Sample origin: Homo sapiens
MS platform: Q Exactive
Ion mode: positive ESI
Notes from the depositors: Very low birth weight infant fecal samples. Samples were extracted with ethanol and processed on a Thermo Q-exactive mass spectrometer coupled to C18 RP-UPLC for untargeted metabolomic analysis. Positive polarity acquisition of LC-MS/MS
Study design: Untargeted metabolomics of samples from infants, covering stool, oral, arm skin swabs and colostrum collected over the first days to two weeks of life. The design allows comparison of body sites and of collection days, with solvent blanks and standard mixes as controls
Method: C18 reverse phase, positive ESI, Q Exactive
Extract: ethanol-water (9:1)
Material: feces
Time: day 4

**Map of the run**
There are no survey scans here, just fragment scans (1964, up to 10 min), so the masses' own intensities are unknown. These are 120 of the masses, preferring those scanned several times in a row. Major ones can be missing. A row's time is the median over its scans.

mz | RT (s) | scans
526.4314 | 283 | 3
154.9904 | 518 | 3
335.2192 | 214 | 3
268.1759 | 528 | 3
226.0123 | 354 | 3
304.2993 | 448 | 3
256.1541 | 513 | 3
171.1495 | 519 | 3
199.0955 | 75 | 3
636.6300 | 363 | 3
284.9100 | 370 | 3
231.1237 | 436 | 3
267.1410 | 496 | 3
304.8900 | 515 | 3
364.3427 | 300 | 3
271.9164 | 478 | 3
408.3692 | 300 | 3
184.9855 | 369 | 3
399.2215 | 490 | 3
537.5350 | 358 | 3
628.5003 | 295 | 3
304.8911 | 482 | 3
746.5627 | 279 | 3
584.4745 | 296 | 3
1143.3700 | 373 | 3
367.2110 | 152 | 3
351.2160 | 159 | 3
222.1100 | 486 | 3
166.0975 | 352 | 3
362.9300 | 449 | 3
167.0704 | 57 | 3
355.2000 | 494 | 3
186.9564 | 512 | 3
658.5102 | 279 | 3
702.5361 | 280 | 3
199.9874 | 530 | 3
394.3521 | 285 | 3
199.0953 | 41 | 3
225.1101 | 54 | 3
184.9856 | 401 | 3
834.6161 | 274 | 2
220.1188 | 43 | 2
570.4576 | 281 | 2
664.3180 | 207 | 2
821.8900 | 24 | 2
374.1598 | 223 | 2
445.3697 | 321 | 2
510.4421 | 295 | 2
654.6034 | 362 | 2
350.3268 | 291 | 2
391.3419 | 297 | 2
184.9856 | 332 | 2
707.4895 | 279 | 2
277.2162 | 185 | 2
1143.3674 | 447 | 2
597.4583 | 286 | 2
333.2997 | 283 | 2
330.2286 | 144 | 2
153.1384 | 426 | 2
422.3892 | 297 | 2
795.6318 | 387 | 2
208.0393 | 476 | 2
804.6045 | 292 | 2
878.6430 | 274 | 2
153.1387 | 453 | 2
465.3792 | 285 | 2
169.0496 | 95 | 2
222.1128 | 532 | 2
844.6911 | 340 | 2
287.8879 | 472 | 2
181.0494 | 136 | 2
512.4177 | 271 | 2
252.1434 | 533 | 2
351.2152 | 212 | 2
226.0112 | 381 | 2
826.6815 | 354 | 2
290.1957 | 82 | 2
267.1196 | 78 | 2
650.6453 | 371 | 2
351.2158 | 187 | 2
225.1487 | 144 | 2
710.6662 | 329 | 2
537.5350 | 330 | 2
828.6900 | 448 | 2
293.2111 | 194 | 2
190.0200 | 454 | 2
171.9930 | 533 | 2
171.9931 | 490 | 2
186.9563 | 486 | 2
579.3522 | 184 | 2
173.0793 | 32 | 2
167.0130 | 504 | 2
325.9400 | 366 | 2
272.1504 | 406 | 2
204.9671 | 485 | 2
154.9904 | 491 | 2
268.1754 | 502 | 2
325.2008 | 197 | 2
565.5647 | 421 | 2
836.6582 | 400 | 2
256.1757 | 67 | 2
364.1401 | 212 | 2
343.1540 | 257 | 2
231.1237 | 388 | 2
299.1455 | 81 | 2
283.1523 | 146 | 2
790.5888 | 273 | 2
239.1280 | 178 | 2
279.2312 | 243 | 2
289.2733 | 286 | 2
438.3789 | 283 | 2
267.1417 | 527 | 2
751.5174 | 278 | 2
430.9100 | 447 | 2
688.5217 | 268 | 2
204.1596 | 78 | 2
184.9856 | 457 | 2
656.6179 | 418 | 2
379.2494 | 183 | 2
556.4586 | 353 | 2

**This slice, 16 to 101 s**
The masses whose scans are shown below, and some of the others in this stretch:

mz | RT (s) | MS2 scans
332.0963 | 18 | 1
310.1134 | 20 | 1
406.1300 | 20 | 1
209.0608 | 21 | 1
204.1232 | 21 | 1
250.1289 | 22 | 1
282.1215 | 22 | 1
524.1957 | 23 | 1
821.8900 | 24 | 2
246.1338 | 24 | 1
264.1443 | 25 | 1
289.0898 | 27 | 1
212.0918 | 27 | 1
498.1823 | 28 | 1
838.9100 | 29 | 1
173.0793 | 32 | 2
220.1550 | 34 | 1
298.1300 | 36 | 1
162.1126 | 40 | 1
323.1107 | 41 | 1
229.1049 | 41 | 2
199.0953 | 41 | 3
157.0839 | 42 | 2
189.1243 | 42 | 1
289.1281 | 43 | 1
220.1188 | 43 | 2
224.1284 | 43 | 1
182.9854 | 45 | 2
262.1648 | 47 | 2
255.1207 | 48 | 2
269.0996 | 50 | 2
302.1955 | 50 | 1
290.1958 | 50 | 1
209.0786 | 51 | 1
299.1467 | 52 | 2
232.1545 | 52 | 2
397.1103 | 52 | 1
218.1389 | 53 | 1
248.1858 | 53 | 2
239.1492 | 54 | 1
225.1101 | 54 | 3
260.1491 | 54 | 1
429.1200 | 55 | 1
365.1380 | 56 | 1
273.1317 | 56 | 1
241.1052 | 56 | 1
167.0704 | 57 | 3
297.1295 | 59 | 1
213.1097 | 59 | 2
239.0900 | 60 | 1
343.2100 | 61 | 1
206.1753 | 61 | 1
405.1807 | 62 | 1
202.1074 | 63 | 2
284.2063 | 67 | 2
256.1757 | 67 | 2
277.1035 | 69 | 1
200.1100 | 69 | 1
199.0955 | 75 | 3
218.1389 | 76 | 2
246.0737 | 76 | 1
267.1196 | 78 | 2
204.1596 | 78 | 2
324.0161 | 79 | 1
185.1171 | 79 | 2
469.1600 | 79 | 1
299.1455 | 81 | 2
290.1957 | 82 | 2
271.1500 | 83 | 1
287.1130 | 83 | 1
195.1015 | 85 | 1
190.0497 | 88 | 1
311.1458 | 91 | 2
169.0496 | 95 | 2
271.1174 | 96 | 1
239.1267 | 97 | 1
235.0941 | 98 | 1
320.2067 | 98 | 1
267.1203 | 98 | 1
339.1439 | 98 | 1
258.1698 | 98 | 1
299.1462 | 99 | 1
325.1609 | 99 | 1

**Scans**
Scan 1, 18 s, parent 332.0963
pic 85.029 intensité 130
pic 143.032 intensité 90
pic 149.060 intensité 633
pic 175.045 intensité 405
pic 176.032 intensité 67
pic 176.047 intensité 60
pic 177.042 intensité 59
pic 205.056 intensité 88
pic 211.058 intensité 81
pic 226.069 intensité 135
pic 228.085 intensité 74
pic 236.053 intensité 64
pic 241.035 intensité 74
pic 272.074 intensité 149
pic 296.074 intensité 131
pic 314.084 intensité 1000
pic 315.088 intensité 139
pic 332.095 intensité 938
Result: Likely formula C11H19NO9 ([M+Na]+, ion C11H19NNaO9+). (p = 0.94).
Possible structures for C11H19NO9 [M+Na]+ (probability):
N-acetylneuraminate, CC(=O)NC1C(O)CC(O)(C(=O)O)OC1C(O)C(O)CO 0.28
Aceneuramic acid, CC(=O)NC(C(O)CC(=O)C(=O)O)C(O)C(O)C(O)CO 0.10
CC(=O)N(O)C1C(O)CC(O)(C(=O)O)OC1CC(O)CO 0.08
CC(=O)NC1CC(O)(C(=O)O)OC(C(O)C(O)CO)C1O 0.07
CC(=O)NC(O)(CC(=O)C(=O)O)CC(O)C(O)C(O)CO 0.06
none of these 0.41
Peak assignments:
85.029 = C4H5O2+
143.032 = C4H8NaO4+
149.060 = C9H9O2+
211.058 = C8H12NaO5+
226.069 = C8H13NNaO5+
228.085 = C8H15NNaO5+
241.035 = C10H9O7+
272.074 = C9H15NNaO7+
314.084 = C11H17NNaO8+
332.095 = C11H19NNaO9+ precursor

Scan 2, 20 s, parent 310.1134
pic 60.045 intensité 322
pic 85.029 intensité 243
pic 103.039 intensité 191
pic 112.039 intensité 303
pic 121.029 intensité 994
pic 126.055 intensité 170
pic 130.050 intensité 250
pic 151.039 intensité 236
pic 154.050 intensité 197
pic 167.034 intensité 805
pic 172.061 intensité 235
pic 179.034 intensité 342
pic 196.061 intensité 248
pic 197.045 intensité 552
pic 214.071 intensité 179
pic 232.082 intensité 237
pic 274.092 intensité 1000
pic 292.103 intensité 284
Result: Comes out with scan 1, and together they fit one molecule, C11H19NO9, as [M+Na]+ there and [M+H]+ here. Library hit: N-acetylneuraminate; C11H19NO9; [M+H]+; CC(=O)NC1C(O)CC(O)(C(=O)O)OC1C(O)C(O)CO. The isomer Aceneuramic acid (CC(=O)NC(C(O)CC(=O)C(=O)O)C(O)C(O)C(O)CO) fits about as well.
Peak assignments:
60.045 = C2H6NO+
85.029 = C4H5O2+
103.039 = C4H7O3+
112.039 = C5H6NO2+
121.029 = C7H5O2+
126.055 = C6H8NO2+
130.050 = C5H8NO3+
151.039 = C8H7O3+
154.050 = C7H8NO3+
167.034 = C8H7O4+
172.061 = C7H10NO4+
179.034 = C9H7O4+
196.061 = C9H10NO4+
197.045 = C9H9O5+
214.071 = C9H12NO5+
232.082 = C9H14NO6+
274.092 = C11H16NO7+
292.103 = C11H18NO8+

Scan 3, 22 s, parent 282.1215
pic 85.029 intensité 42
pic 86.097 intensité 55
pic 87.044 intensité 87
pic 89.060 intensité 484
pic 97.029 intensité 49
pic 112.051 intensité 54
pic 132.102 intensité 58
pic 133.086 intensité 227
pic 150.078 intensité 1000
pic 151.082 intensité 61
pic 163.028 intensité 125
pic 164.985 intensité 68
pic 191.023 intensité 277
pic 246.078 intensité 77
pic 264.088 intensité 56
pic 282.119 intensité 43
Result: Ion formula C11H16N5O4+; adduct and structure open. (p = 1.00).
Peak assignments:
85.029 = C4H5O2+
86.097 = C5H12N+
87.044 = C4H7O2+
89.060 = C4H9O2+
97.029 = C5H5O2+
112.051 = C4H6N3O+
133.086 = C6H13O3+
150.078 = C6H8N5+
282.119 = C11H16N5O4+ precursor

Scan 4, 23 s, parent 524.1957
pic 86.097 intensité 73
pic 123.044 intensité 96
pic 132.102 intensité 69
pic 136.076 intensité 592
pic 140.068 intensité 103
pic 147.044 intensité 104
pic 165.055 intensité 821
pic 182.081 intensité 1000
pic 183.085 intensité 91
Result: Best ion formula, uncertain: C19H35NNaO14+. Another ion of the same compound would help confirm this. (p = 0.53).
Peak assignments:
86.097 = C5H12N+
123.044 = C7H7O2+
132.102 = C6H14NO2+
136.076 = C8H10NO+
140.068 = C5H11NNaO2+
147.044 = C9H7O2+
165.055 = C9H9O3+
182.081 = C9H12NO3+

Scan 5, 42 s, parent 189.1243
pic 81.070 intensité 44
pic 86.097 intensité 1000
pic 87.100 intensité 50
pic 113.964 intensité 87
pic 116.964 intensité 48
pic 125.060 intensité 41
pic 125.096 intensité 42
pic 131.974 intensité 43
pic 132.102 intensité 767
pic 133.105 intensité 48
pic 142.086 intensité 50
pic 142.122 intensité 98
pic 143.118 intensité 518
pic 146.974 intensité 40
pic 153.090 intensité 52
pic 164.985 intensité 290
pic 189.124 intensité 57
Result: Likely formula C8H16N2O3 ([M+H]+, ion C8H17N2O3+). (p = 0.92).
Peak assignments:
81.070 = C6H9+
86.097 = C5H12N+
125.060 = C7H9O2+
132.102 = C6H14NO2+
142.086 = C7H12NO2+
143.118 = C7H15N2O+
189.124 = C8H17N2O3+ precursor

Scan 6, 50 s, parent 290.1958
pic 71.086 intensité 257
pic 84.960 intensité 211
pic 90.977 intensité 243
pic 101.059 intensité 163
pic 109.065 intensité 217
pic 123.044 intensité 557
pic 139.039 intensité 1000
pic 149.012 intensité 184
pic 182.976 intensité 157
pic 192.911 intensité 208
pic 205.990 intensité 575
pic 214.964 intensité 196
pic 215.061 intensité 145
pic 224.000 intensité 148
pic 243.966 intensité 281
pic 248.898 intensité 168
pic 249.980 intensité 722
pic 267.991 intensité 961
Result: Best ion formula, uncertain: C14H28NO5+. Some main peaks are unassigned, so the spectrum may be mixed.

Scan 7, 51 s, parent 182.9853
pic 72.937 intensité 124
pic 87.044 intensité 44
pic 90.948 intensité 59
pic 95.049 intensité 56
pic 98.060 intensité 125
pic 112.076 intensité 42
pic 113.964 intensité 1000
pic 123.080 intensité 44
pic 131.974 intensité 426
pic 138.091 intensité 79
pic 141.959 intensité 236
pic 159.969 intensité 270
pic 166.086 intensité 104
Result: Likely inorganic or metal-containing ion. (p = 0.80)

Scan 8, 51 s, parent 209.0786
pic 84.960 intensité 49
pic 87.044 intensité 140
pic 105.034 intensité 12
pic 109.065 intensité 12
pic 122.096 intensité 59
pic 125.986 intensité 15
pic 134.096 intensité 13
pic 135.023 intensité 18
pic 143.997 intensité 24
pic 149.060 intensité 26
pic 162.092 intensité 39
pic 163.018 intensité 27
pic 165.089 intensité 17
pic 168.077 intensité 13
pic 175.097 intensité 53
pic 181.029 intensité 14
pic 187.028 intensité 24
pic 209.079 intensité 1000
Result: Best ion formula, uncertain: C9H14NaO4+.

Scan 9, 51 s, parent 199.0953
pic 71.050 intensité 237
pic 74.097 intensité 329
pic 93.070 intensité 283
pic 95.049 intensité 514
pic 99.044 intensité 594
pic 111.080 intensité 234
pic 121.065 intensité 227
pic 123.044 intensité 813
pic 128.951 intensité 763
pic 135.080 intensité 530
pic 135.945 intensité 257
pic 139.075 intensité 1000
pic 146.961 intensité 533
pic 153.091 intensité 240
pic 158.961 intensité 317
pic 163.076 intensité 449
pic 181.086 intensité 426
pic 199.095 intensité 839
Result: Mass differences fit H2O to 181.086, C2H4O2 to 139.075, CH2O2 + H2O to 135.080. By mass alone: 93.070 C7H9+, 71.050 C4H7O+. No confident formula. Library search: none.

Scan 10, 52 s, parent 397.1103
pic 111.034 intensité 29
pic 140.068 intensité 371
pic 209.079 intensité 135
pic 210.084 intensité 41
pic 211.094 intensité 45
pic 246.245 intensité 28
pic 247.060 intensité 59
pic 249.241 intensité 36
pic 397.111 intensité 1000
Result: Best ion formula, uncertain: C16H22NaO10+. This scan alone may not settle the call.

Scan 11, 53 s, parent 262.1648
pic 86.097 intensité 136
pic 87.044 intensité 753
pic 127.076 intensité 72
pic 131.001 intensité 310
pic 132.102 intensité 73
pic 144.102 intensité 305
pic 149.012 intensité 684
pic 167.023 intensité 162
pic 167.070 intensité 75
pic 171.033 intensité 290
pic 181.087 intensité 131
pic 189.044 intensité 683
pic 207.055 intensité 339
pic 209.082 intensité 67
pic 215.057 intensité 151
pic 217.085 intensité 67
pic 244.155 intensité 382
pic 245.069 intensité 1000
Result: Ion formula C12H24NO5+; adduct and structure open. This scan alone may not settle the call. Some main peaks are unassigned, so the spectrum may be mixed.

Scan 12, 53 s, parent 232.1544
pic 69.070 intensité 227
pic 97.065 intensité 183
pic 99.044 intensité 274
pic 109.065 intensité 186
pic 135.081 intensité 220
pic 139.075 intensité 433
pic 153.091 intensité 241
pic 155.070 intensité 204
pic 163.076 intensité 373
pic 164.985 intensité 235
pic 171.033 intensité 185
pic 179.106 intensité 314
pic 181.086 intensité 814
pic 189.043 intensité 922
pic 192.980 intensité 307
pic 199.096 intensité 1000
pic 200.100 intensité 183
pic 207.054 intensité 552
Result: Likely formula C11H18O4 ([M+NH4]+, ion C11H22NO4+). Some main peaks are unassigned, so the spectrum may be mixed.

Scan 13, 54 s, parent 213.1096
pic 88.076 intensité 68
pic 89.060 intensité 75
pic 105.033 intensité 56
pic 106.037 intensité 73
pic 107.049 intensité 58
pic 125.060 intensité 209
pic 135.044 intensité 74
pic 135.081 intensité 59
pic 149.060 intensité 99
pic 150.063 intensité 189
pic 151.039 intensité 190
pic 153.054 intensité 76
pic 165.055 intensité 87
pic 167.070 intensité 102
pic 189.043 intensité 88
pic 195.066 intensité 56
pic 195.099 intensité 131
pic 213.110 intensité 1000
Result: Best ion formula, uncertain: C9H18NaO4+. The call may need more than this one scan.

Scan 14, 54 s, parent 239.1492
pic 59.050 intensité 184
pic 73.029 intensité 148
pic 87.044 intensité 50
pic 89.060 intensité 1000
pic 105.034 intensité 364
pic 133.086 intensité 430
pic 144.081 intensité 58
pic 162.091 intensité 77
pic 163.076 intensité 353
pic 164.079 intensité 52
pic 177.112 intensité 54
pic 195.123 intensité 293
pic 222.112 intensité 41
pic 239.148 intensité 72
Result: Likely pentaethylene glycol, OCCOCCOCCOCCOCCO or a close isomer (C10H22O6, [M+H]+). (p = 0.72).
Possible structures for C10H22O6 [M+H]+ (probability):
pentaethylene glycol, OCCOCCOCCOCCOCCO 0.45
none of these 0.55
Peak assignments:
59.050 = C3H7O+
73.029 = C3H5O2+
87.044 = C4H7O2+
89.060 = C4H9O2+
105.034 = C7H5O+
133.086 = C6H13O3+
177.112 = C8H17O4+
195.123 = C8H19O5+
239.148 = C10H23O6+ precursor

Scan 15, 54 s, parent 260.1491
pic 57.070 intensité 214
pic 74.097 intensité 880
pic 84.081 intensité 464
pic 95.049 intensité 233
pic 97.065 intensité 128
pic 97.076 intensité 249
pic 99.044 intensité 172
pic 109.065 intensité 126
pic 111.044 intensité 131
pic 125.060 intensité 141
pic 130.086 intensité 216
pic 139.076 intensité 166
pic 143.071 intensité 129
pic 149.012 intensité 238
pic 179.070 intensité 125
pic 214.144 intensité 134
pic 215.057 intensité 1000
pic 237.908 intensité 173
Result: Best ion formula, uncertain: C12H22NO5+. (p = 0.83).
Peak assignments:
57.070 = C4H9+
74.097 = C4H12N+
84.081 = C5H10N+
95.049 = C6H7O+
97.065 = C6H9O+
99.044 = C5H7O2+
109.065 = C7H9O+
111.044 = C6H7O2+
125.060 = C7H9O2+
130.086 = C6H12NO2+
139.076 = C8H11O2+
143.071 = C7H11O3+
179.070 = C10H11O3+
214.144 = C11H20NO3+

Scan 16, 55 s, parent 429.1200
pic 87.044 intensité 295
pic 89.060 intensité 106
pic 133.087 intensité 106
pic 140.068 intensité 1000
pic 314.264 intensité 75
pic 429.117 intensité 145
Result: By mass alone: 133.087 C6H13O3+, 89.060 C4H9O2+, 87.044 C4H7O2+. No confident formula. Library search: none.

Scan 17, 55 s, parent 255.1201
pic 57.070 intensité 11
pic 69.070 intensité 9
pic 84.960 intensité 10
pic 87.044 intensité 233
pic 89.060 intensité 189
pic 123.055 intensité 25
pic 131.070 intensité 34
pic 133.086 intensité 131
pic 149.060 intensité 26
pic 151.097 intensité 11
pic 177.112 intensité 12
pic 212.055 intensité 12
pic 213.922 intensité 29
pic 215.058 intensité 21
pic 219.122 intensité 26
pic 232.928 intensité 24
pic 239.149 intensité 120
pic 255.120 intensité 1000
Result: Likely formula C11H20O5 ([M+Na]+, ion C11H20NaO5+). This scan alone may not settle the call. (p = 0.73).
Peak assignments:
57.070 = C4H9+
69.070 = C5H9+
87.044 = C4H7O2+
89.060 = C4H9O2+
131.070 = C6H11O3+
133.086 = C6H13O3+
149.060 = C9H9O2+
151.097 = C6H15O4+
177.112 = C8H17O4+
219.122 = C10H19O5+
255.120 = C11H20NaO5+ precursor

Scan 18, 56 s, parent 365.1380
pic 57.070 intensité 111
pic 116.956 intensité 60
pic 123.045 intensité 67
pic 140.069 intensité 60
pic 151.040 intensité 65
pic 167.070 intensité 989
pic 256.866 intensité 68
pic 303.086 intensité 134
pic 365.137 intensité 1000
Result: Best ion formula, uncertain: C20H22NaO5+. This scan alone may not settle the call. (p = 0.55).
Peak assignments:
57.070 = C4H9+
123.045 = C7H7O2+
151.040 = C8H7O3+
167.070 = C9H11O3+
365.137 = C20H22NaO5+ precursor

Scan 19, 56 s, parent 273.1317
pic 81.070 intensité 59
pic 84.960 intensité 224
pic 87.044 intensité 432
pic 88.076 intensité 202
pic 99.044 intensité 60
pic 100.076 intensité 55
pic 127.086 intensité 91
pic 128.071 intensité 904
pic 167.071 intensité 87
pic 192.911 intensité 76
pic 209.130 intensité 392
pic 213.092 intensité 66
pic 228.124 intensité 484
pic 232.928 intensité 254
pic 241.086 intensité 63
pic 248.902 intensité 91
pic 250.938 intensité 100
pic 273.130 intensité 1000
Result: Best ion formula, uncertain: C11H22NaO6+. This scan alone may not settle the call. Some main peaks are unassigned, so the spectrum may be mixed.

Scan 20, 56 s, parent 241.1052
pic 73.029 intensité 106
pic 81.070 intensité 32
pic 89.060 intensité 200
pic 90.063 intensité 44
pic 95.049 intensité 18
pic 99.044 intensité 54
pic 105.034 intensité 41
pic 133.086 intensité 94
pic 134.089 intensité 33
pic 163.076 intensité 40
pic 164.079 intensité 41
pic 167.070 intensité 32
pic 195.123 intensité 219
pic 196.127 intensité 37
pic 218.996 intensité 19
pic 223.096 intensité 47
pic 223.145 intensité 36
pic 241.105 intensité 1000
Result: Likely formula C10H18O5 ([M+Na]+, ion C10H18NaO5+). This scan alone may not settle the call. (p = 0.84).
Peak assignments:
73.029 = C3H5O2+
81.070 = C6H9+
89.060 = C4H9O2+
95.049 = C6H7O+
99.044 = C5H7O2+
105.034 = C7H5O+
133.086 = C6H13O3+
163.076 = C10H11O2+
167.070 = C9H11O3+
241.105 = C10H18NaO5+ precursor

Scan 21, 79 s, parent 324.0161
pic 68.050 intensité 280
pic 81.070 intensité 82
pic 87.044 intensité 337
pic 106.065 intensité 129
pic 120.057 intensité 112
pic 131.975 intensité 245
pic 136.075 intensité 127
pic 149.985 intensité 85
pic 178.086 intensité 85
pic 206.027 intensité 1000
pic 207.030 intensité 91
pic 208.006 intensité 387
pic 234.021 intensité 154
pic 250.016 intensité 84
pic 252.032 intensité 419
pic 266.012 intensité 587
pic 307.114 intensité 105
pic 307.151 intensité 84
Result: By mass alone: 106.065 C7H8N+, 87.044 C4H7O2+, 81.070 C6H9+, 68.050 C4H6N+. Candidate ion formulas, none certain: C13H10NO7S+ 0.32. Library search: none.

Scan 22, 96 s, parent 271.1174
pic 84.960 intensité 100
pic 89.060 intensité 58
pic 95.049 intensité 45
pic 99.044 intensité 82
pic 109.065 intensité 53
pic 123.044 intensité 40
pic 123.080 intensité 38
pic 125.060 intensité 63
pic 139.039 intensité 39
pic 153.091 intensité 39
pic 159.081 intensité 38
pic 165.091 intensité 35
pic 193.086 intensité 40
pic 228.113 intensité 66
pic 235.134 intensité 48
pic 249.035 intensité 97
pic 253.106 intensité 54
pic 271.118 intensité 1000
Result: Best ion formula, uncertain: C13H19O6+. This scan alone may not settle the call. (p = 0.68).
Peak assignments:
89.060 = C4H9O2+
95.049 = C6H7O+
99.044 = C5H7O2+
109.065 = C7H9O+
123.044 = C7H7O2+
123.080 = C8H11O+
125.060 = C7H9O2+
139.039 = C7H7O3+
153.091 = C9H13O2+
159.081 = C11H11O+
165.091 = C10H13O2+
193.086 = C11H13O3+
253.106 = C13H17O5+
271.118 = C13H19O6+ precursor

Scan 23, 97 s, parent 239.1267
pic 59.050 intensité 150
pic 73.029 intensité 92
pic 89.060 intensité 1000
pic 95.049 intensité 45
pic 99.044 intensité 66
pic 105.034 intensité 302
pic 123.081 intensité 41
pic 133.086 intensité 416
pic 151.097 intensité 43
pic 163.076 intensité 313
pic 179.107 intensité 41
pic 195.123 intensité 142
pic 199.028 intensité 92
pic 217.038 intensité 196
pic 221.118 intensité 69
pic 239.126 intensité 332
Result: Likely formula C13H18O4 ([M+H]+, ion C13H19O4+). This scan alone may not settle the call. (p = 0.83).
Peak assignments:
59.050 = C3H7O+
73.029 = C3H5O2+
89.060 = C4H9O2+
95.049 = C6H7O+
99.044 = C5H7O2+
105.034 = C7H5O+
123.081 = C8H11O+
133.086 = C6H13O3+
151.097 = C6H15O4+
163.076 = C10H11O2+
179.107 = C11H15O2+
221.118 = C13H17O3+
239.126 = C13H19O4+ precursor

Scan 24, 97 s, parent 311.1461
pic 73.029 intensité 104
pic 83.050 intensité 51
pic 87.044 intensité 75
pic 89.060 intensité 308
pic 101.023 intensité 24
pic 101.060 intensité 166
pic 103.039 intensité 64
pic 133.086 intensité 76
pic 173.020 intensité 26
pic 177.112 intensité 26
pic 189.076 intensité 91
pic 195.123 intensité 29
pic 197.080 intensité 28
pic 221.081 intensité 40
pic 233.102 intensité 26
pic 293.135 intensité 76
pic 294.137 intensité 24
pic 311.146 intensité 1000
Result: Best ion formula, uncertain: C14H24NaO6+. This scan alone may not settle the call. (p = 0.70).
Peak assignments:
73.029 = C3H5O2+
83.050 = C5H7O+
87.044 = C4H7O2+
89.060 = C4H9O2+
101.023 = C4H5O3+
101.060 = C5H9O2+
103.039 = C4H7O3+
133.086 = C6H13O3+
177.112 = C8H17O4+
189.076 = C8H13O5+
195.123 = C8H19O5+
197.080 = C10H13O4+
233.102 = C10H17O6+
293.135 = C14H22NaO5+
311.146 = C14H24NaO6+ precursor

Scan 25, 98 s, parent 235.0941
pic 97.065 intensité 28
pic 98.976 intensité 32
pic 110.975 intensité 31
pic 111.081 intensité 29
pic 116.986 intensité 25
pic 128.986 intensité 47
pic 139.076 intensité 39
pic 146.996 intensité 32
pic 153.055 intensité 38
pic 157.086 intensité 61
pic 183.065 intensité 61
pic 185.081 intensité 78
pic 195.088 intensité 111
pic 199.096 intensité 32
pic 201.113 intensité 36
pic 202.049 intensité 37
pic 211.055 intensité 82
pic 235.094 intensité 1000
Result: Best ion formula, uncertain: C11H16NaO4+.

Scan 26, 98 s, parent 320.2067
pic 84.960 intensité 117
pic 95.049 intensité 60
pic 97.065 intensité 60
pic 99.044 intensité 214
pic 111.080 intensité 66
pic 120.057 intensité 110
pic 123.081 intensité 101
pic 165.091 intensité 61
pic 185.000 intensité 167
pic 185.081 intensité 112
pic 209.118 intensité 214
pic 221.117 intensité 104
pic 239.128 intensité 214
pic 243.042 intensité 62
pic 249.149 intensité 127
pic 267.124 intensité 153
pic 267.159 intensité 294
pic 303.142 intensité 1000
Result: Likely formula C15H26O6 ([M+NH4]+, ion C15H30NO6+).

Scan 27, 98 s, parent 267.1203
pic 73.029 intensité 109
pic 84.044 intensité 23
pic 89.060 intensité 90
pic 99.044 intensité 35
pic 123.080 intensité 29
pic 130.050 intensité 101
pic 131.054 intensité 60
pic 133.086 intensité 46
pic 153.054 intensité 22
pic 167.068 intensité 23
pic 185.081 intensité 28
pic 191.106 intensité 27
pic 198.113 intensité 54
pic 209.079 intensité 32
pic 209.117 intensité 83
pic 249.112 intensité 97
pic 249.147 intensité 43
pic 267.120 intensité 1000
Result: Likely formula C12H20O5 ([M+Na]+, ion C12H20NaO5+). This scan alone may not settle the call. (p = 0.81).
Peak assignments:
73.029 = C3H5O2+
89.060 = C4H9O2+
99.044 = C5H7O2+
123.080 = C8H11O+
133.086 = C6H13O3+
153.054 = C8H9O3+
167.068 = C7H12NaO3+
185.081 = C9H13O4+
191.106 = C12H15O2+
209.079 = C9H14NaO4+
209.117 = C12H17O3+
267.120 = C12H20NaO5+ precursor

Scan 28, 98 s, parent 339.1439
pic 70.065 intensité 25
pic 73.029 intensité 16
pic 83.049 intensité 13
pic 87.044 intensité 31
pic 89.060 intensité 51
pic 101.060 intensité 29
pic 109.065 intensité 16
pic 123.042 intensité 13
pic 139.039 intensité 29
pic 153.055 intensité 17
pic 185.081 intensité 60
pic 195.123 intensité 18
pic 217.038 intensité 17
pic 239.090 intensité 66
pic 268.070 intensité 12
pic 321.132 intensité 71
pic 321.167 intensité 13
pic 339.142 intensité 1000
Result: By mass alone: 109.065 C7H9O+, 89.060 C4H9O2+, 87.044 C4H7O2+, 73.029 C3H5O2+, 70.065 C4H8N+. Commonly read as 89.060 (polyethylene glycol unit), 70.065 (proline immonium), though other structures fit. No confident formula. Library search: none.

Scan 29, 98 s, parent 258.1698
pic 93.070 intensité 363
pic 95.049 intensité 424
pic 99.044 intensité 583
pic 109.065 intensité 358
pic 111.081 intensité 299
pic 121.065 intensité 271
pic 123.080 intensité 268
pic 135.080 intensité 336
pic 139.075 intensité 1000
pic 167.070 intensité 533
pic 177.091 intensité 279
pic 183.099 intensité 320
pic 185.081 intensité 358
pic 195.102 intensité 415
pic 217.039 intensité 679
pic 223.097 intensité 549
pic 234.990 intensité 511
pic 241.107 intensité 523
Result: Likely formula C13H20O4 ([M+NH4]+, ion C13H24NO4+). (p = 0.85).
Peak assignments:
93.070 = C7H9+
95.049 = C6H7O+
99.044 = C5H7O2+
109.065 = C7H9O+
111.081 = C7H11O+
121.065 = C8H9O+
123.080 = C8H11O+
135.080 = C9H11O+
139.075 = C8H11O2+
177.091 = C11H13O2+
185.081 = C9H13O4+
195.102 = C11H15O3+

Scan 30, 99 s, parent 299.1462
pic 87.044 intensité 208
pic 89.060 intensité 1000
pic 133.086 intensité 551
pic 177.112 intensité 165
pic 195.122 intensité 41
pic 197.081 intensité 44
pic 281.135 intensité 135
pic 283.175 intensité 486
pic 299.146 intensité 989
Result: Likely formula C13H24O6 ([M+Na]+, ion C13H24NaO6+). This scan alone may not settle the call. (p = 0.84).
Peak assignments:
87.044 = C4H7O2+
89.060 = C4H9O2+
133.086 = C6H13O3+
177.112 = C8H17O4+
195.122 = C8H19O5+
197.081 = C10H13O4+
281.135 = C13H22NaO5+
299.146 = C13H24NaO6+ precursor

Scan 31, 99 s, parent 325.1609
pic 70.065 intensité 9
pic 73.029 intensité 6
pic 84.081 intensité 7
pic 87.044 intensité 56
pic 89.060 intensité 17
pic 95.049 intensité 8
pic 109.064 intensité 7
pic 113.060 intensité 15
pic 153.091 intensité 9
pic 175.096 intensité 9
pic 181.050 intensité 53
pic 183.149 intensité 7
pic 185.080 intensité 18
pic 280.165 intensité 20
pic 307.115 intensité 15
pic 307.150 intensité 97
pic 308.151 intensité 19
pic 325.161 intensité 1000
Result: Elutes with scan 26, and together they fit one molecule, C15H26O6, as [M+NH4]+ there and [M+Na]+ here. That would make the ion C15H26NaO6+.

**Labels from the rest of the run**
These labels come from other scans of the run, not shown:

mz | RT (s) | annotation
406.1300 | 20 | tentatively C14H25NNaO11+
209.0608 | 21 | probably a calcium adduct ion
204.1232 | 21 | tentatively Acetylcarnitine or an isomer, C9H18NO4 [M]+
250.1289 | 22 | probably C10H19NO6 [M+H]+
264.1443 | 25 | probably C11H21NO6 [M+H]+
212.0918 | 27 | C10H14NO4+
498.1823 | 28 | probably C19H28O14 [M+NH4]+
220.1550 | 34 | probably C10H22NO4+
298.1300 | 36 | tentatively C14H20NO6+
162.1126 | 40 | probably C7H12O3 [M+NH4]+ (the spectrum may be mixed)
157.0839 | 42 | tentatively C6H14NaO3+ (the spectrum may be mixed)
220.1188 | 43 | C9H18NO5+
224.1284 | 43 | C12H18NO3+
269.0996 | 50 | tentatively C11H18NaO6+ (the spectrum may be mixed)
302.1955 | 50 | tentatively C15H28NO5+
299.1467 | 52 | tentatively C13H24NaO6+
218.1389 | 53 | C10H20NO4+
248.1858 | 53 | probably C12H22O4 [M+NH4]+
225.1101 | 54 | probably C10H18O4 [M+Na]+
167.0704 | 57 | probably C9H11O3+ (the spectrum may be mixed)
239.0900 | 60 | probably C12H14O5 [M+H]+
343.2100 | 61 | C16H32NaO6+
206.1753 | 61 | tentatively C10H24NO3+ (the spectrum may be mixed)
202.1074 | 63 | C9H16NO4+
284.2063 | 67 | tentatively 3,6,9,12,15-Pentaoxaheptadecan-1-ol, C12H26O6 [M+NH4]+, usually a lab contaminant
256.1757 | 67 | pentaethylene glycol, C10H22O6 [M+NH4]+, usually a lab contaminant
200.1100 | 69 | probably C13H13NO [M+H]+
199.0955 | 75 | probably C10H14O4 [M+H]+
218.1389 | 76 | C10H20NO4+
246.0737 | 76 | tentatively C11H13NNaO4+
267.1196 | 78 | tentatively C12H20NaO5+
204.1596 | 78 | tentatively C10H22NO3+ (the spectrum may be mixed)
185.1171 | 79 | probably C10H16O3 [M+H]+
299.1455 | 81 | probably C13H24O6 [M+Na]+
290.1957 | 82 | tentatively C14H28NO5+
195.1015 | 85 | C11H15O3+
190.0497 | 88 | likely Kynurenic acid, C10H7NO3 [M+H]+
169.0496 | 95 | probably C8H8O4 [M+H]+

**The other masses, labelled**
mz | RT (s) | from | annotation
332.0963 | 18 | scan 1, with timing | probably [M+Na]+ of the molecule that gives 310.1134 (putatively N-acetylneuraminate or an isomer)
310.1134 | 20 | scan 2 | putatively N-acetylneuraminate or an isomer, C11H19NO9 [M+H]+
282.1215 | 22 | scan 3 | C11H16N5O4+
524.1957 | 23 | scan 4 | tentatively C19H35NNaO14+
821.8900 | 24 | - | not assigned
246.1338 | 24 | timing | probably [M+H-H2O]+ of the molecule that gives 264.1443 (C11H21NO6)
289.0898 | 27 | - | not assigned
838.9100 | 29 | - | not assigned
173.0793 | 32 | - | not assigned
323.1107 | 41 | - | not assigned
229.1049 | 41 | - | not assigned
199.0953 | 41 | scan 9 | not assigned
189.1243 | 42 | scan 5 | probably C8H16N2O3 [M+H]+
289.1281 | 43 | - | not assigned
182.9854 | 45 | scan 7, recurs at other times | probably an inorganic or metal-containing ion (perhaps background, or a peak's tail)
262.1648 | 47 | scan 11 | probably C12H24NO5+ (the spectrum may be mixed)
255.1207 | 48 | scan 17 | probably C11H20O5 [M+Na]+
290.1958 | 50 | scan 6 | tentatively C14H28NO5+ (the spectrum may be mixed)
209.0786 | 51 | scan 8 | tentatively C9H14NaO4+
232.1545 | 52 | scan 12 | probably C11H18O4 [M+NH4]+ (the spectrum may be mixed)
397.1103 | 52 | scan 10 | tentatively C16H22NaO10+
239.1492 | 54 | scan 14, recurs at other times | likely pentaethylene glycol or an isomer, C10H22O6 [M+H]+, usually a lab contaminant (perhaps background, or a peak's tail)
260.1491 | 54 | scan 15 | tentatively C12H22NO5+
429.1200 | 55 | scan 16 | not assigned
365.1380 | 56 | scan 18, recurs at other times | tentatively C20H22NaO5+ (perhaps background, or a peak's tail)
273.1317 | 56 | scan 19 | tentatively C11H22NaO6+ (the spectrum may be mixed)
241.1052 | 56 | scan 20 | probably C10H18O5 [M+Na]+
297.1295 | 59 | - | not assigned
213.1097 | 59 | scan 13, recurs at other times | tentatively C9H18NaO4+ (perhaps background, or a peak's tail)
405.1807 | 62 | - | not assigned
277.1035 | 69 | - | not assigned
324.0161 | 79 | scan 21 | not assigned
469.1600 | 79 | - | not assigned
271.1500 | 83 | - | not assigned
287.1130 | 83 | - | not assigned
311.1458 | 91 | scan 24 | tentatively C14H24NaO6+
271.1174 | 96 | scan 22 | tentatively C13H19O6+
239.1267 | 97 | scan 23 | probably C13H18O4 [M+H]+
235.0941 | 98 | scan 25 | tentatively C11H16NaO4+
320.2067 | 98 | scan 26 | probably C15H26O6 [M+NH4]+
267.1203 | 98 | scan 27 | probably C12H20O5 [M+Na]+
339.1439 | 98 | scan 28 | not assigned
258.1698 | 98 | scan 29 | probably C13H20O4 [M+NH4]+
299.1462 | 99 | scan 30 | probably C13H24O6 [M+Na]+
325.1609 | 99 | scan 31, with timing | probably [M+Na]+ of the molecule that gives 320.2067 (C15H26O6)

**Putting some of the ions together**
- At 20 s, 2 masses probably come from one molecule, putatively N-acetylneuraminate or an isomer (C11H19NO9): 310.1134 [M+H]+ and 332.0963 [M+Na]+.
- At 25 s, 2 masses probably come from one molecule, C11H21NO6: 264.1443 [M+H]+ and 246.1338 [M+H-H2O]+.
- At 98 s, 2 masses probably come from one molecule, C15H26O6: 320.2067 [M+NH4]+ and 325.1609 [M+Na]+.